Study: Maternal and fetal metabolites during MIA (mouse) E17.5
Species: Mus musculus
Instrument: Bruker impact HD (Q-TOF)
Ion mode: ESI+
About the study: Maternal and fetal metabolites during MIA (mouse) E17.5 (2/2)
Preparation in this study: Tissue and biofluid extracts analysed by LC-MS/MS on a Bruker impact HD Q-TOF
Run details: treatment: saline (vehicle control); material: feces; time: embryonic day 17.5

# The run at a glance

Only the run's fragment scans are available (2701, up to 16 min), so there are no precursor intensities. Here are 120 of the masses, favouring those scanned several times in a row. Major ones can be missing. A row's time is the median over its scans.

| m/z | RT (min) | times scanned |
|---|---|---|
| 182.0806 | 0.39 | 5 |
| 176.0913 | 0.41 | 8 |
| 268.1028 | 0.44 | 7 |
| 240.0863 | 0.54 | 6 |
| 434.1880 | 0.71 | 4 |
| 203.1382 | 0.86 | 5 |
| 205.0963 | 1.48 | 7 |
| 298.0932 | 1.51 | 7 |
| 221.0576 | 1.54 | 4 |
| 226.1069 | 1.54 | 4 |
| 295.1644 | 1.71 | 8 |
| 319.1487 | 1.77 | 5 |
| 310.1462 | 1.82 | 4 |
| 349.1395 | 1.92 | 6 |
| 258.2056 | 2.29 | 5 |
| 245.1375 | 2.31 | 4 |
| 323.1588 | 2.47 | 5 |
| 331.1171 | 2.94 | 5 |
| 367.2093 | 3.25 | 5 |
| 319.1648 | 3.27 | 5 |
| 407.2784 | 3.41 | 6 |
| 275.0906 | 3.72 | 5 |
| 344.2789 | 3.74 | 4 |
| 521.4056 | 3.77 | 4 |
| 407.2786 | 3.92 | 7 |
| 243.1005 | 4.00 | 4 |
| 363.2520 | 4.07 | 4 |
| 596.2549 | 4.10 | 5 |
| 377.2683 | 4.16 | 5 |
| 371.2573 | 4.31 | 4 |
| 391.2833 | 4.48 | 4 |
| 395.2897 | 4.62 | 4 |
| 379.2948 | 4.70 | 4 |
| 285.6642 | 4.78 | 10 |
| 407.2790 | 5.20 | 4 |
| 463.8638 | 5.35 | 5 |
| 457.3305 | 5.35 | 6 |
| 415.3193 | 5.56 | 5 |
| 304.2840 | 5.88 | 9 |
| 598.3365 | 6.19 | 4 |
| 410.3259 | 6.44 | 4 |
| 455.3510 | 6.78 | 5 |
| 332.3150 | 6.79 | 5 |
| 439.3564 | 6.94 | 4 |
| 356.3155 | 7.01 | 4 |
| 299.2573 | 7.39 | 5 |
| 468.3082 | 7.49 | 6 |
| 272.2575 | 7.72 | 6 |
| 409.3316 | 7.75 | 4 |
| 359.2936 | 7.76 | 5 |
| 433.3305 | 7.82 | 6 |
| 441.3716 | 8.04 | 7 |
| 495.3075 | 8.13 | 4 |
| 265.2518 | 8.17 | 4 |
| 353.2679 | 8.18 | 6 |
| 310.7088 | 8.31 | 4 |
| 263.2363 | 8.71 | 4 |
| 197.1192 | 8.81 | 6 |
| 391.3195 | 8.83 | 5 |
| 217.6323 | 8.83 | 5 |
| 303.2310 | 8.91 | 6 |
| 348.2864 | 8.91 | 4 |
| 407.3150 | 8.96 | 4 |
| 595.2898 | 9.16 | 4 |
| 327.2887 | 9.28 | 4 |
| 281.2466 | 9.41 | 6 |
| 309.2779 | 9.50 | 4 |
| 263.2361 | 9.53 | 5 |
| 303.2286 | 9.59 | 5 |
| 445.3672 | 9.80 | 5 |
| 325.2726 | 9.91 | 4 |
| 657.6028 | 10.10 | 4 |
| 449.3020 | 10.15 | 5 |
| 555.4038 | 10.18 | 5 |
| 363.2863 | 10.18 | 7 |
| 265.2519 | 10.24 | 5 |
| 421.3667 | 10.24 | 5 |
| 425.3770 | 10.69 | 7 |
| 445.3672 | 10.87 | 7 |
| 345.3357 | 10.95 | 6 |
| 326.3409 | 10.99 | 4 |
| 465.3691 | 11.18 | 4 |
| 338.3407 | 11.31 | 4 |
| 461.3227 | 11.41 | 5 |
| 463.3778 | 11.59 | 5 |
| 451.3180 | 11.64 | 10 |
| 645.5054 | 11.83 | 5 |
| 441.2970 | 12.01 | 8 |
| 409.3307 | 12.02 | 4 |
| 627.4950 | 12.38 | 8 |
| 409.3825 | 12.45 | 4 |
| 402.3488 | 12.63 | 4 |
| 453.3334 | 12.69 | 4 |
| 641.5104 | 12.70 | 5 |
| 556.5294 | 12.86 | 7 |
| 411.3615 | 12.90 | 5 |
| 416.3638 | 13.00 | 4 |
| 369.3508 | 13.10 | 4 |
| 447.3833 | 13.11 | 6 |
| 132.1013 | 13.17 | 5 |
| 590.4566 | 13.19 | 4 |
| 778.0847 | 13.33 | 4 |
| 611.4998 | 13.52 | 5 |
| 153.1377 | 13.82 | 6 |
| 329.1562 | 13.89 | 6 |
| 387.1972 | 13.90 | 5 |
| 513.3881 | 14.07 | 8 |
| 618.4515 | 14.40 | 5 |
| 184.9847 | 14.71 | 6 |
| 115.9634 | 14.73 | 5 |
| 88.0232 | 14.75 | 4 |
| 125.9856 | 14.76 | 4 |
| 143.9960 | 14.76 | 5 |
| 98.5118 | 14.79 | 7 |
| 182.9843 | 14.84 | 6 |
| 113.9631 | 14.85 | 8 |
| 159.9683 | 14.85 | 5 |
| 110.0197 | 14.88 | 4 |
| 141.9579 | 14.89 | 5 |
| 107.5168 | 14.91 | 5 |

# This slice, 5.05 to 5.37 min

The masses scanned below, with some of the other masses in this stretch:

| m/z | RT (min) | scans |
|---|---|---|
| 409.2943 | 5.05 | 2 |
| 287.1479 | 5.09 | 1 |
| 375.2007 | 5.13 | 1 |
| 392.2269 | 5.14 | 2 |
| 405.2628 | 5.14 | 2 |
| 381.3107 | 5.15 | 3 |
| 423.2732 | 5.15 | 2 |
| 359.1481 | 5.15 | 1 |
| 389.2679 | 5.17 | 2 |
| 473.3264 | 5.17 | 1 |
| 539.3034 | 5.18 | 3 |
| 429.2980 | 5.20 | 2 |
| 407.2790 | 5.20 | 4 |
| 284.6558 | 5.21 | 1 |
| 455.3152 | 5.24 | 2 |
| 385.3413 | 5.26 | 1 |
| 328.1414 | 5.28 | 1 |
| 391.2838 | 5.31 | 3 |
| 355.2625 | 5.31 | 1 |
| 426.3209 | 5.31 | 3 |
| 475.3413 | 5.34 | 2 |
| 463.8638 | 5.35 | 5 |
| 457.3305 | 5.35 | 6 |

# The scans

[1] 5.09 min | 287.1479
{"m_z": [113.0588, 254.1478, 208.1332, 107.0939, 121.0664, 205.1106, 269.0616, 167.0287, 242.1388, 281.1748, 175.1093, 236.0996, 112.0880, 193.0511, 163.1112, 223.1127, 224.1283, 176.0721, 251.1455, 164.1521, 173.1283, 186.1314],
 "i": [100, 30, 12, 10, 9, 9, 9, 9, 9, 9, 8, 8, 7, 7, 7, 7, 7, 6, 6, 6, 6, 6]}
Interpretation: Tentative composition C14H23O6+. (p = 0.58).
Candidates for C14H22O6 [M+H]+, with the chance of each: C=C(C)C(=O)OCCOCCOCCOC(=O)C(=C)C (38%); something else (62%)
Peak assignments: 113.0588 = C6H9O2+; 163.1112 = C11H15O+

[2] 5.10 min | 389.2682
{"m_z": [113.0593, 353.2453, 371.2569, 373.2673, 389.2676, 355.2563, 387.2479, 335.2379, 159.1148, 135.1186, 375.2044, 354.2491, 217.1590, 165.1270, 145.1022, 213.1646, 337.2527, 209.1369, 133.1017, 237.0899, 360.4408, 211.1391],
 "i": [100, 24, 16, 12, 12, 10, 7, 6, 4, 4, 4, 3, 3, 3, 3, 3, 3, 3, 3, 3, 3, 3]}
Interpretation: The ion is C24H37O4+. (p = 0.96). Class: Steroids and steroid derivatives.
Candidates for C24H36O4 [M+H]+, with the chance of each: 3,12-Diketocholanic acid, CC(CCC(=O)O)C1CCC2C3CCC4CC(=O)CCC4(C)C3CC(=O)C12C (11%); 3beta-Hydroxy-11-oxo-5beta-chol-8-en-24-oic Acid, CC(CCC(=O)O)C1CCC2C3=C(C(=O)CC21C)C1(C)CCC(O)CC1CC3 (4%); something else (85%)
Peak assignments: 113.0593 = C6H9O2+; 353.2453 = C24H33O2+ loss of 2 H2O; 371.2569 = C24H35O3+ loss of H2O; 389.2676 = precursor

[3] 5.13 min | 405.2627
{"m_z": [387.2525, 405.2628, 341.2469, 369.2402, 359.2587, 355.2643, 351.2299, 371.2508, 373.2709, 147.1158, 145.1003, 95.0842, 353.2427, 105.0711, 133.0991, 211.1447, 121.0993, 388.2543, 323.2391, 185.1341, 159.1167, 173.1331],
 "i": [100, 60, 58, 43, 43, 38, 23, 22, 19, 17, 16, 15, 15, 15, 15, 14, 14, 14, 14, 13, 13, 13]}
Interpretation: The ion is C24H37O5+. (p = 0.97).
Peak assignments: 95.0842 = C7H11+; 145.1003 = C11H13+; 147.1158 = C11H15+; 159.1167 = C12H15+; 341.2469 = C23H33O2+ loss of CH2O2 + H2O; 351.2299 = C24H31O2+ loss of 3 H2O; 359.2587 = C23H35O3+ loss of CH2O2; 369.2402 = C24H33O3+ loss of 2 H2O; 387.2525 = C24H35O4+ loss of H2O; 405.2628 = precursor

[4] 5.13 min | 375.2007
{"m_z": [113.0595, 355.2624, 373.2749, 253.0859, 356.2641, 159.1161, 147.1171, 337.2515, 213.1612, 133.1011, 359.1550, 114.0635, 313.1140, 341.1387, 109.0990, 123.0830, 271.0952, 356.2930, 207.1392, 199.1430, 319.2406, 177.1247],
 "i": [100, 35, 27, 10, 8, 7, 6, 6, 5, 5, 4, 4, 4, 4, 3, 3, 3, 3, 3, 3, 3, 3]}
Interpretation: Small ions: 159.1161 C12H15+, 147.1171 C11H15+.

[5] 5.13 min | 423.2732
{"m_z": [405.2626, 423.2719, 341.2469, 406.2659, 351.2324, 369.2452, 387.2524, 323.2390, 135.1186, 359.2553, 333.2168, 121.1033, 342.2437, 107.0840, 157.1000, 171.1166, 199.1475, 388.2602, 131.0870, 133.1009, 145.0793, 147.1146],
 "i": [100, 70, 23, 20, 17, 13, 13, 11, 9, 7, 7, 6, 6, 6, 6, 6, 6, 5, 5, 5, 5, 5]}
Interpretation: The ion is C24H39O6+. (p = 0.97).
Peak assignments: 107.0840 = C8H11+; 133.1009 = C10H13+; 157.1000 = C12H13+; 171.1166 = C13H15+; 199.1475 = C15H19+; 323.2390 = C16H35O6+; 341.2469 = C23H33O2+; 351.2324 = C24H31O2+; 359.2553 = C23H35O3+ loss of CH2O2 + H2O; 387.2524 = C24H35O4+ loss of 2 H2O; 405.2626 = C24H37O5+ loss of H2O; 423.2719 = precursor

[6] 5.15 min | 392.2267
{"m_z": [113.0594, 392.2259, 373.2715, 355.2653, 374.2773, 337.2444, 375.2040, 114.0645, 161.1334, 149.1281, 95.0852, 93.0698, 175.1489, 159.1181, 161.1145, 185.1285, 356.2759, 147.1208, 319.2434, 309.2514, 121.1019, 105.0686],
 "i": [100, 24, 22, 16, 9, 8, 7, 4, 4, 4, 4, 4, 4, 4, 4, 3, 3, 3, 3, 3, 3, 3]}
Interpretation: Tentative composition C18H34NO8+. The call may need more than this one scan. (p = 0.52).
Candidates for C18H30O8 [M+NH4]+, with the chance of each: 9-(8-carboxyoctanoylperoxy)-9-oxononanoic acid, O=C(O)CCCCCCCC(=O)OOC(=O)CCCCCCCC(=O)O (25%); something else (75%)
Peak assignments: 113.0594 = C6H9O2+; 392.2259 = precursor

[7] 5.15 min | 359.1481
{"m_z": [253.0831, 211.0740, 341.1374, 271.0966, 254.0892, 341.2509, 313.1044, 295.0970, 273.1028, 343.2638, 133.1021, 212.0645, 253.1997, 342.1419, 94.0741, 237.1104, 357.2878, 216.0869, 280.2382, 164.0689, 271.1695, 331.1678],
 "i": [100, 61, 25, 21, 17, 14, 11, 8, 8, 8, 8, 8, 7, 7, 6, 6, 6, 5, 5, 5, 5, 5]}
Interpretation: Ion C20H23O6+, likely [M+H]+ of C20H22O6; structure open. (p = 0.84).
Candidates for C20H22O6 [M+H]+, with the chance of each: Isobutyryl Alkannin, CC(C)=CCC(OC(=O)C(C)C)C1=CC(=O)c2c(O)ccc(O)c2C1=O (22%); something else (78%)
Peak assignments: 211.0740 = C14H11O2+; 237.1104 = C13H17O4+; 253.0831 = C16H13O3+; 271.0966 = C16H15O4+ loss of C4H8O2; 271.1695 = C18H23O2+ loss of C2O4; 295.0970 = C18H15O4+; 313.1044 = C18H17O5+ loss of C2H6O; 341.1374 = C20H21O5+ loss of H2O

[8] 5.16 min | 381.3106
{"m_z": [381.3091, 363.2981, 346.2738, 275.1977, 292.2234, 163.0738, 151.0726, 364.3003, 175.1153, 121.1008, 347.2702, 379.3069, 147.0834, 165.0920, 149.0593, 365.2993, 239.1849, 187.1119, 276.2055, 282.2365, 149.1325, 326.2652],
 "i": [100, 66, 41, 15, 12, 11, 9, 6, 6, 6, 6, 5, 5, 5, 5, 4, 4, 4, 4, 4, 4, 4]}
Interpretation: Tentative composition C22H41N2O3+. (p = 0.82).
Peak assignments: 121.1008 = C9H13+; 149.0593 = C9H9O2+; 149.1325 = C11H17+; 163.0738 = C10H11O2+; 187.1119 = C13H15O+; 326.2652 = C19H36NO3+ loss of C3H5N; 346.2738 = C22H36NO2+ loss of H2O + NH3; 347.2702 = C21H35N2O2+; 363.2981 = C22H39N2O2+ loss of H2O; 381.3091 = precursor

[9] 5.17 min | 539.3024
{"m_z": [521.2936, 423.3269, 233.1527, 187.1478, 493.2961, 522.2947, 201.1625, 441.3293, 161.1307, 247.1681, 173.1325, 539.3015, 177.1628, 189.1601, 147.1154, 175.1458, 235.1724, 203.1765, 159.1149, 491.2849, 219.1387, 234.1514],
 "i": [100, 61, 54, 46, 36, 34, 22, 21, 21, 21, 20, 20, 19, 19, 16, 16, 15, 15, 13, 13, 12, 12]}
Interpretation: Tentative composition C29H47O7S+. A better scan would help confirm this. (p = 0.70).
Peak assignments: 147.1154 = C11H15+; 159.1149 = C12H15+; 161.1307 = C12H17+; 173.1325 = C13H17+; 177.1628 = C13H21+; 187.1478 = C14H19+; 201.1625 = C15H21+; 219.1387 = C11H23O2S+; 233.1527 = C15H21O2+; 235.1724 = C12H27O2S+; 247.1681 = C16H23O2+; 423.3269 = C26H47O2S+; 493.2961 = C28H45O5S+ loss of CH2O2; 521.2936 = C29H45O6S+ loss of H2O; 539.3015 = precursor

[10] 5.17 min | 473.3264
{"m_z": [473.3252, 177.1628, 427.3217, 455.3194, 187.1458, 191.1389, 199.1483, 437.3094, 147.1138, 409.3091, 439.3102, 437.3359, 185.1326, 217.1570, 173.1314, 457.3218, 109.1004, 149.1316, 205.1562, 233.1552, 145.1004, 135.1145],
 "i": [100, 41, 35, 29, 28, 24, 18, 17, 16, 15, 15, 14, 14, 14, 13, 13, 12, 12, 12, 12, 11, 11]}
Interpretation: Tentative composition C29H45O5+.

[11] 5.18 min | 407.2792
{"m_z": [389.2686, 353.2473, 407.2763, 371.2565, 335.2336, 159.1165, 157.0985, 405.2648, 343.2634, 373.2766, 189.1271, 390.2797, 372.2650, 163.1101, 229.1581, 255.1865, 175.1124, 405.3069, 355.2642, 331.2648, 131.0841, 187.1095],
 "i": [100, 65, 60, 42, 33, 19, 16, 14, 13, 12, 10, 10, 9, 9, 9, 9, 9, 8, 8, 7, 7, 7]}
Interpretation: Ion C24H39O5+, likely [M+H]+ of C24H38O5; structure open. (p = 0.91).
Peak assignments: 131.0841 = C10H11+; 159.1165 = C12H15+; 163.1101 = C11H15O+; 189.1271 = C13H17O+; 229.1581 = C16H21O+; 335.2336 = C24H31O+; 343.2634 = C23H35O2+ loss of CH2O2 + H2O; 353.2473 = C24H33O2+ loss of 3 H2O; 371.2565 = C24H35O3+ loss of 2 H2O; 389.2686 = C24H37O4+ loss of H2O; 407.2763 = precursor

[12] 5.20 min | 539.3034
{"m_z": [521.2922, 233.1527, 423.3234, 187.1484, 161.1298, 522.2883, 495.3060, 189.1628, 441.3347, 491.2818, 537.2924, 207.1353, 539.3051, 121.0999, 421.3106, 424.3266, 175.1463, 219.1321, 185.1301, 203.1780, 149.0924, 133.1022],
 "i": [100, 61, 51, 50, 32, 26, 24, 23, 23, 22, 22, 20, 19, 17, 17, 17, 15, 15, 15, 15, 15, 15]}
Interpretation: Ion C29H47O7S+, likely [M+H]+ of C29H46O7S; structure open. (p = 0.93).
Peak assignments: 121.0999 = C9H13+; 175.1463 = C13H19+; 187.1484 = C14H19+; 189.1628 = C14H21+; 203.1780 = C15H23+; 233.1527 = C15H21O2+; 421.3106 = C26H45O2S+; 441.3347 = C29H45O3+ loss of H2O4S; 491.2818 = C28H43O5S+ loss of CH4O2; 521.2922 = C29H45O6S+ loss of H2O; 539.3051 = precursor

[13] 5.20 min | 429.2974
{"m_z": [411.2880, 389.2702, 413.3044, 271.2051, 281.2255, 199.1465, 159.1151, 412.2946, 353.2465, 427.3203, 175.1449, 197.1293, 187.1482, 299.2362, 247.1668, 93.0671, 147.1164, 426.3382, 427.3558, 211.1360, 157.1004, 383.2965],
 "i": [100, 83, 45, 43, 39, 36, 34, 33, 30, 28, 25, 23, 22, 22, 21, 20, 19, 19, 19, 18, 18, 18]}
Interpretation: Tentative composition C27H41O4+.

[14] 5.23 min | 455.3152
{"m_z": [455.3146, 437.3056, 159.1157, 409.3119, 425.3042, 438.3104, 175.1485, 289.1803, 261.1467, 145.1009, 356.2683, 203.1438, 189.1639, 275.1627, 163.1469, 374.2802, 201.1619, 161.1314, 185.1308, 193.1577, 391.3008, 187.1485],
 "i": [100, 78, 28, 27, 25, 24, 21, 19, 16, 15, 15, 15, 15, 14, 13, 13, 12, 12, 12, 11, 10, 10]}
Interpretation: The ion is C29H43O4+. (p = 1.00).
Peak assignments: 145.1009 = C11H13+; 159.1157 = C12H15+; 161.1314 = C12H17+; 163.1469 = C12H19+; 175.1485 = C13H19+; 185.1308 = C14H17+; 187.1485 = C14H19+; 189.1639 = C14H21+; 193.1577 = C13H21O+; 201.1619 = C15H21+; 261.1467 = C16H21O3+; 275.1627 = C17H23O3+; 289.1803 = C18H25O3+; 356.2683 = C24H36O2+•; 374.2802 = C24H38O3+•; 425.3042 = C28H41O3+ loss of CH2O; 437.3056 = C29H41O3+ loss of H2O; 455.3146 = precursor

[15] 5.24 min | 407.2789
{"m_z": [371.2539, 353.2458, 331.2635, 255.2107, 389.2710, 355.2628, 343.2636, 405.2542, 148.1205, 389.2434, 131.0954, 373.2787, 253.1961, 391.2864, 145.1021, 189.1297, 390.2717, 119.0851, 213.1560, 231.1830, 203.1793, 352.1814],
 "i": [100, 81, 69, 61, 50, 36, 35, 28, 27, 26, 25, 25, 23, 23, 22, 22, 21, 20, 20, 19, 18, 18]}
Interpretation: The ion is C24H39O5+.

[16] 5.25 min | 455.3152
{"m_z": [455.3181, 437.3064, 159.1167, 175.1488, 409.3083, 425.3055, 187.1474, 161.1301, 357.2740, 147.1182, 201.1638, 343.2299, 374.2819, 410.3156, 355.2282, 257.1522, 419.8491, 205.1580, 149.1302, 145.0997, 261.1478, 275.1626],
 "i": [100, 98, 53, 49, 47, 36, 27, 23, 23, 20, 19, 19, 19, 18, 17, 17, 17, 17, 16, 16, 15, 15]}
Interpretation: Mass differences fit CH2O to 425.3055, CH2O2 to 409.3083. Small ions: 159.1167 C12H15+.

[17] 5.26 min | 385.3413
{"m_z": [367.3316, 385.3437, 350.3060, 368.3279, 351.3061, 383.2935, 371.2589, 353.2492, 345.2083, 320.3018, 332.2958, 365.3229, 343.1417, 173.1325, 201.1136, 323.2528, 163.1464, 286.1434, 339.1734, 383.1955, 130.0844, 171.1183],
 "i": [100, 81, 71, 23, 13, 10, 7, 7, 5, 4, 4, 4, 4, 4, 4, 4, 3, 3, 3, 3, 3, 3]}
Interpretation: Ion C22H45N2O3+, likely [M+H]+ of C22H44N2O3; structure open. (p = 0.71).
Peak assignments: 173.1325 = C13H17+; 350.3060 = C22H40NO2+ loss of H2O + NH3; 367.3316 = C22H43N2O2+ loss of H2O; 385.3437 = precursor

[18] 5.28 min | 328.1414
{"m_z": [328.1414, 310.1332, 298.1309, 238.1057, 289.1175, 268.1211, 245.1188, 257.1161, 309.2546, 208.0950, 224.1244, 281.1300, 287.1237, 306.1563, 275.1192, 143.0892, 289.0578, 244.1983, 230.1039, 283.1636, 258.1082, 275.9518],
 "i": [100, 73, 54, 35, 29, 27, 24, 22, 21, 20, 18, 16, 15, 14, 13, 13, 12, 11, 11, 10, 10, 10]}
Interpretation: Mass differences fit CH2O to 298.1309, C2H4O2 to 268.1211.

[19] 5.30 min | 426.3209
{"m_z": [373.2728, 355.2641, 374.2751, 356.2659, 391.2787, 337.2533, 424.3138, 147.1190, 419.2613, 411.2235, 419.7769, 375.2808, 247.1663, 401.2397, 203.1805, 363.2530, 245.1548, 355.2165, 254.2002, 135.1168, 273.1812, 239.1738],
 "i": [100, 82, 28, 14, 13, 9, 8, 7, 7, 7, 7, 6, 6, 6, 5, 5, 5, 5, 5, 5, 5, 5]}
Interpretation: The ion is C24H44NO5+. A better scan would help confirm this.

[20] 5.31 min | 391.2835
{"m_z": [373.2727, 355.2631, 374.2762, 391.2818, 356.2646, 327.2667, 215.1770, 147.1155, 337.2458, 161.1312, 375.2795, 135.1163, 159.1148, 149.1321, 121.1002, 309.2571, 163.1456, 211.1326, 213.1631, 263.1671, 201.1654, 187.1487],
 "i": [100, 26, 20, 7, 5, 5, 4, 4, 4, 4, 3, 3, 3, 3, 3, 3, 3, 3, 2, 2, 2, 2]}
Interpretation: The ion is C24H39O4+. (p = 1.00). Class: Steroids and steroid derivatives.
Peak assignments: 327.2667 = C23H35O+ loss of CH2O2 + H2O; 355.2631 = C24H35O2+ loss of 2 H2O; 373.2727 = C24H37O3+ loss of H2O; 391.2818 = precursor

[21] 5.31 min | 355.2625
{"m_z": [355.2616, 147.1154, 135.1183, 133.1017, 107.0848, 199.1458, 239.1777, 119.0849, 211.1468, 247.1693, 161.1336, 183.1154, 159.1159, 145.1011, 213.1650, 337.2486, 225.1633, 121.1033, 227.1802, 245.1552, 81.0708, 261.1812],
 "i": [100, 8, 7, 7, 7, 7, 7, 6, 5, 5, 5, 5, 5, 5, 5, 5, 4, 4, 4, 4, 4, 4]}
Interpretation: The ion is C24H35O2+. (p = 1.00). Class: Steroids and steroid derivatives. Possibly formed in the source.
Peak assignments: 107.0848 = C8H11+; 119.0849 = C9H11+; 133.1017 = C10H13+; 145.1011 = C11H13+; 147.1154 = C11H15+; 159.1159 = C12H15+; 183.1154 = C14H15+; 199.1458 = C15H19+; 211.1468 = C16H19+; 225.1633 = C17H21+; 239.1777 = C18H23+; 247.1693 = C16H23O2+; 337.2486 = C24H33O+ loss of H2O; 355.2616 = precursor

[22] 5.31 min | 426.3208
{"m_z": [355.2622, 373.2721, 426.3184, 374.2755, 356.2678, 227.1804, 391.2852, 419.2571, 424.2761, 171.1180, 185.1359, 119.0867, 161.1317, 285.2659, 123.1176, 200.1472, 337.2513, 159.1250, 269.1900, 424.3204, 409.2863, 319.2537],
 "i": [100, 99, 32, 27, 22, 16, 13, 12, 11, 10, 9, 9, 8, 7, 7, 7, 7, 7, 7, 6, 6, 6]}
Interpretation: Likely cholic acid, CC(CCC(=O)O)C1CCC2C3C(O)CC4CC(O)CCC4(C)C3CC(O)C12C or a close isomer (C24H40O5, [M+NH4]+). (p = 0.86). Class: Steroids and steroid derivatives.
Candidates for C24H40O5 [M+NH4]+, with the chance of each: cholic acid, CC(CCC(=O)O)C1CCC2C3C(O)CC4CC(O)CCC4(C)C3CC(O)C12C (34%); Muricholic acid, CC(CCC(=O)O)C1CCC2C3C(O)C(O)C4CC(O)CCC4(C)C3CCC12C (16%); 1,3,12-Trihydroxycholan-24-oic acid, CC(CCC(=O)O)C1CCC2C3CCC4CC(O)CC(O)C4(C)C3CC(O)C12C (5%); avicholic acid, CC(CCC(=O)O)C1C(O)CC2C3C(O)CC4CC(O)CCC4(C)C3CCC21C (4%); 6a,12a-Dihydroxylithocholic acid, CC(CCC(=O)O)C1CCC2C3CC(O)C4CC(O)CCC4(C)C3CC(O)C12C (4%); something else (37%)
Peak assignments: 161.1317 = C12H17+; 337.2513 = C24H33O+; 355.2622 = C24H35O2+; 373.2721 = C24H37O3+ loss of 2 H2O + NH3; 391.2852 = C24H39O4+ loss of H2O + NH3; 426.3184 = precursor

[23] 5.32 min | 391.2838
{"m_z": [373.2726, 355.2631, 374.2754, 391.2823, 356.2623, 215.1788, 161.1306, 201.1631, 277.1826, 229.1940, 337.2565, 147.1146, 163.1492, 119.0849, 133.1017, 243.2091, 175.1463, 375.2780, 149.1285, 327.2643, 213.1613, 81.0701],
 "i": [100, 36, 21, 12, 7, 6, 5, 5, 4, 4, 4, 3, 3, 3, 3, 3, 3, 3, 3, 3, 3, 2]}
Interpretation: Elutes with scan 22, and together they fit one molecule, C24H40O5, as [M+NH4]+ there and [M+H-H2O]+ here. The ion is then C24H39O4+.
Candidates, with the chance of each: 3beta-Hydroxy-11-oxo-5beta-cholan-24-oic Acid, CC(CCC(=O)O)C1CCC2C3CCC4CC(O)CCC4(C)C3C(=O)CC12C as [M+H]+ (6%); cholic acid, CC(CCC(=O)O)C1CCC2C3C(O)CC4CC(O)CCC4(C)C3CC(O)C12C as [M+H-H2O]+ (4%); 3a,7k-chenodeoxy-cholic-acid, CC(CCC(=O)O)C1CCC2C3C(=O)CC4CC(O)CCC4(C)C3CCC12C as [M+H]+ (4%); something else (86%)
Peak assignments: 201.1631 = C15H21+; 215.1788 = C16H23+; 355.2631 = C24H35O2+ loss of 2 H2O; 373.2726 = C24H37O3+ loss of H2O; 391.2823 = precursor

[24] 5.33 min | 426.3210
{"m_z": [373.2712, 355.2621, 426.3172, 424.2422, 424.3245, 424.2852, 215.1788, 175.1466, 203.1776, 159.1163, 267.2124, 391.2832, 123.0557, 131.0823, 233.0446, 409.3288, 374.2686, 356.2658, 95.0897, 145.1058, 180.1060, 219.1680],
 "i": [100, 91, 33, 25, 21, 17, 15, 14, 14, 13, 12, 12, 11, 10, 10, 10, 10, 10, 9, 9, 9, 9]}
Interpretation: Ion C24H44NO5+, likely [M+NH4]+ of C24H40O5; structure open. (p = 0.82).
Candidates for C24H40O5 [M+NH4]+, with the chance of each: Muricholic acid, CC(CCC(=O)O)C1CCC2C3C(O)C(O)C4CC(O)CCC4(C)C3CCC12C (25%); 1,3,12-Trihydroxycholan-24-oic acid, CC(CCC(=O)O)C1CCC2C3CCC4CC(O)CC(O)C4(C)C3CC(O)C12C (5%); cholic acid, CC(CCC(=O)O)C1CCC2C3C(O)CC4CC(O)CCC4(C)C3CC(O)C12C (4%); 1beta,3alpha,7alpha-Trihydroxy-5beta-cholan-24-oic Acid, CC(CCC(=O)O)C1CCC2C3C(O)CC4CC(O)CC(O)C4(C)C3CCC12C (3%); something else (63%)
Peak assignments: 159.1163 = C12H15+; 175.1466 = C13H19+; 203.1776 = C15H23+; 215.1788 = C16H23+; 355.2621 = C24H35O2+; 373.2712 = C24H37O3+ loss of 2 H2O + NH3; 374.2686 = C23H36NO3+; 391.2832 = C24H39O4+ loss of H2O + NH3; 426.3172 = precursor

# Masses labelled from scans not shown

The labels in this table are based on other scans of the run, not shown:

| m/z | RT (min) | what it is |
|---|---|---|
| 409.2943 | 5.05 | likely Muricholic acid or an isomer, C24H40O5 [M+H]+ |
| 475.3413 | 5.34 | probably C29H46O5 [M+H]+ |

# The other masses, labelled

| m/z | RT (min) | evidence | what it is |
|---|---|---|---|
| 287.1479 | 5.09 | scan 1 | tentatively C14H23O6+ |
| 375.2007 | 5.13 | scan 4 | unknown |
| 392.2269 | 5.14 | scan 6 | tentatively C18H34NO8+ |
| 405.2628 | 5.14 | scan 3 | C24H37O5+ |
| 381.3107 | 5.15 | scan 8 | tentatively C22H41N2O3+ |
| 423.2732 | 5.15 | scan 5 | C24H39O6+ |
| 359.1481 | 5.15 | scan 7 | probably C20H22O6 [M+H]+ |
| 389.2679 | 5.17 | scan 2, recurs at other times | C24H37O4+ (perhaps background, or a peak's tail) |
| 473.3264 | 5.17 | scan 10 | tentatively C29H45O5+ |
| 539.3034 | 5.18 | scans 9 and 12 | probably C29H46O7S [M+H]+ |
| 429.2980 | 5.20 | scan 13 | tentatively C27H41O4+ |
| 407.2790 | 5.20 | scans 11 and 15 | probably C24H38O5 [M+H]+ |
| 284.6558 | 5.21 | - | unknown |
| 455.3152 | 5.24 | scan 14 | C29H43O4+ |
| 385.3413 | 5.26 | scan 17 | probably C22H44N2O3 [M+H]+ |
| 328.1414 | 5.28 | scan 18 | unknown |
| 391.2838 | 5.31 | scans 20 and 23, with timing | probably [M+H-H2O]+ of the molecule that gives 426.3209 (likely cholic acid or an isomer) |
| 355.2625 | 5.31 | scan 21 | C24H35O2+ |
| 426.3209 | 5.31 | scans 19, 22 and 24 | likely cholic acid or an isomer, C24H40O5 [M+NH4]+ |
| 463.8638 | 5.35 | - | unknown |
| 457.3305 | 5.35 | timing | probably [M+H-H2O]+ of the molecule that gives 475.3413 (C29H46O5) |

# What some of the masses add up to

- At 5.31 min, 2 masses probably come from one molecule, likely cholic acid or an isomer (C24H40O5): 426.3209 [M+NH4]+ and 391.2838 [M+H-H2O]+.
- At 5.34 min, 2 masses probably come from one molecule, C29H46O5: 475.3413 [M+H]+ and 457.3305 [M+H-H2O]+.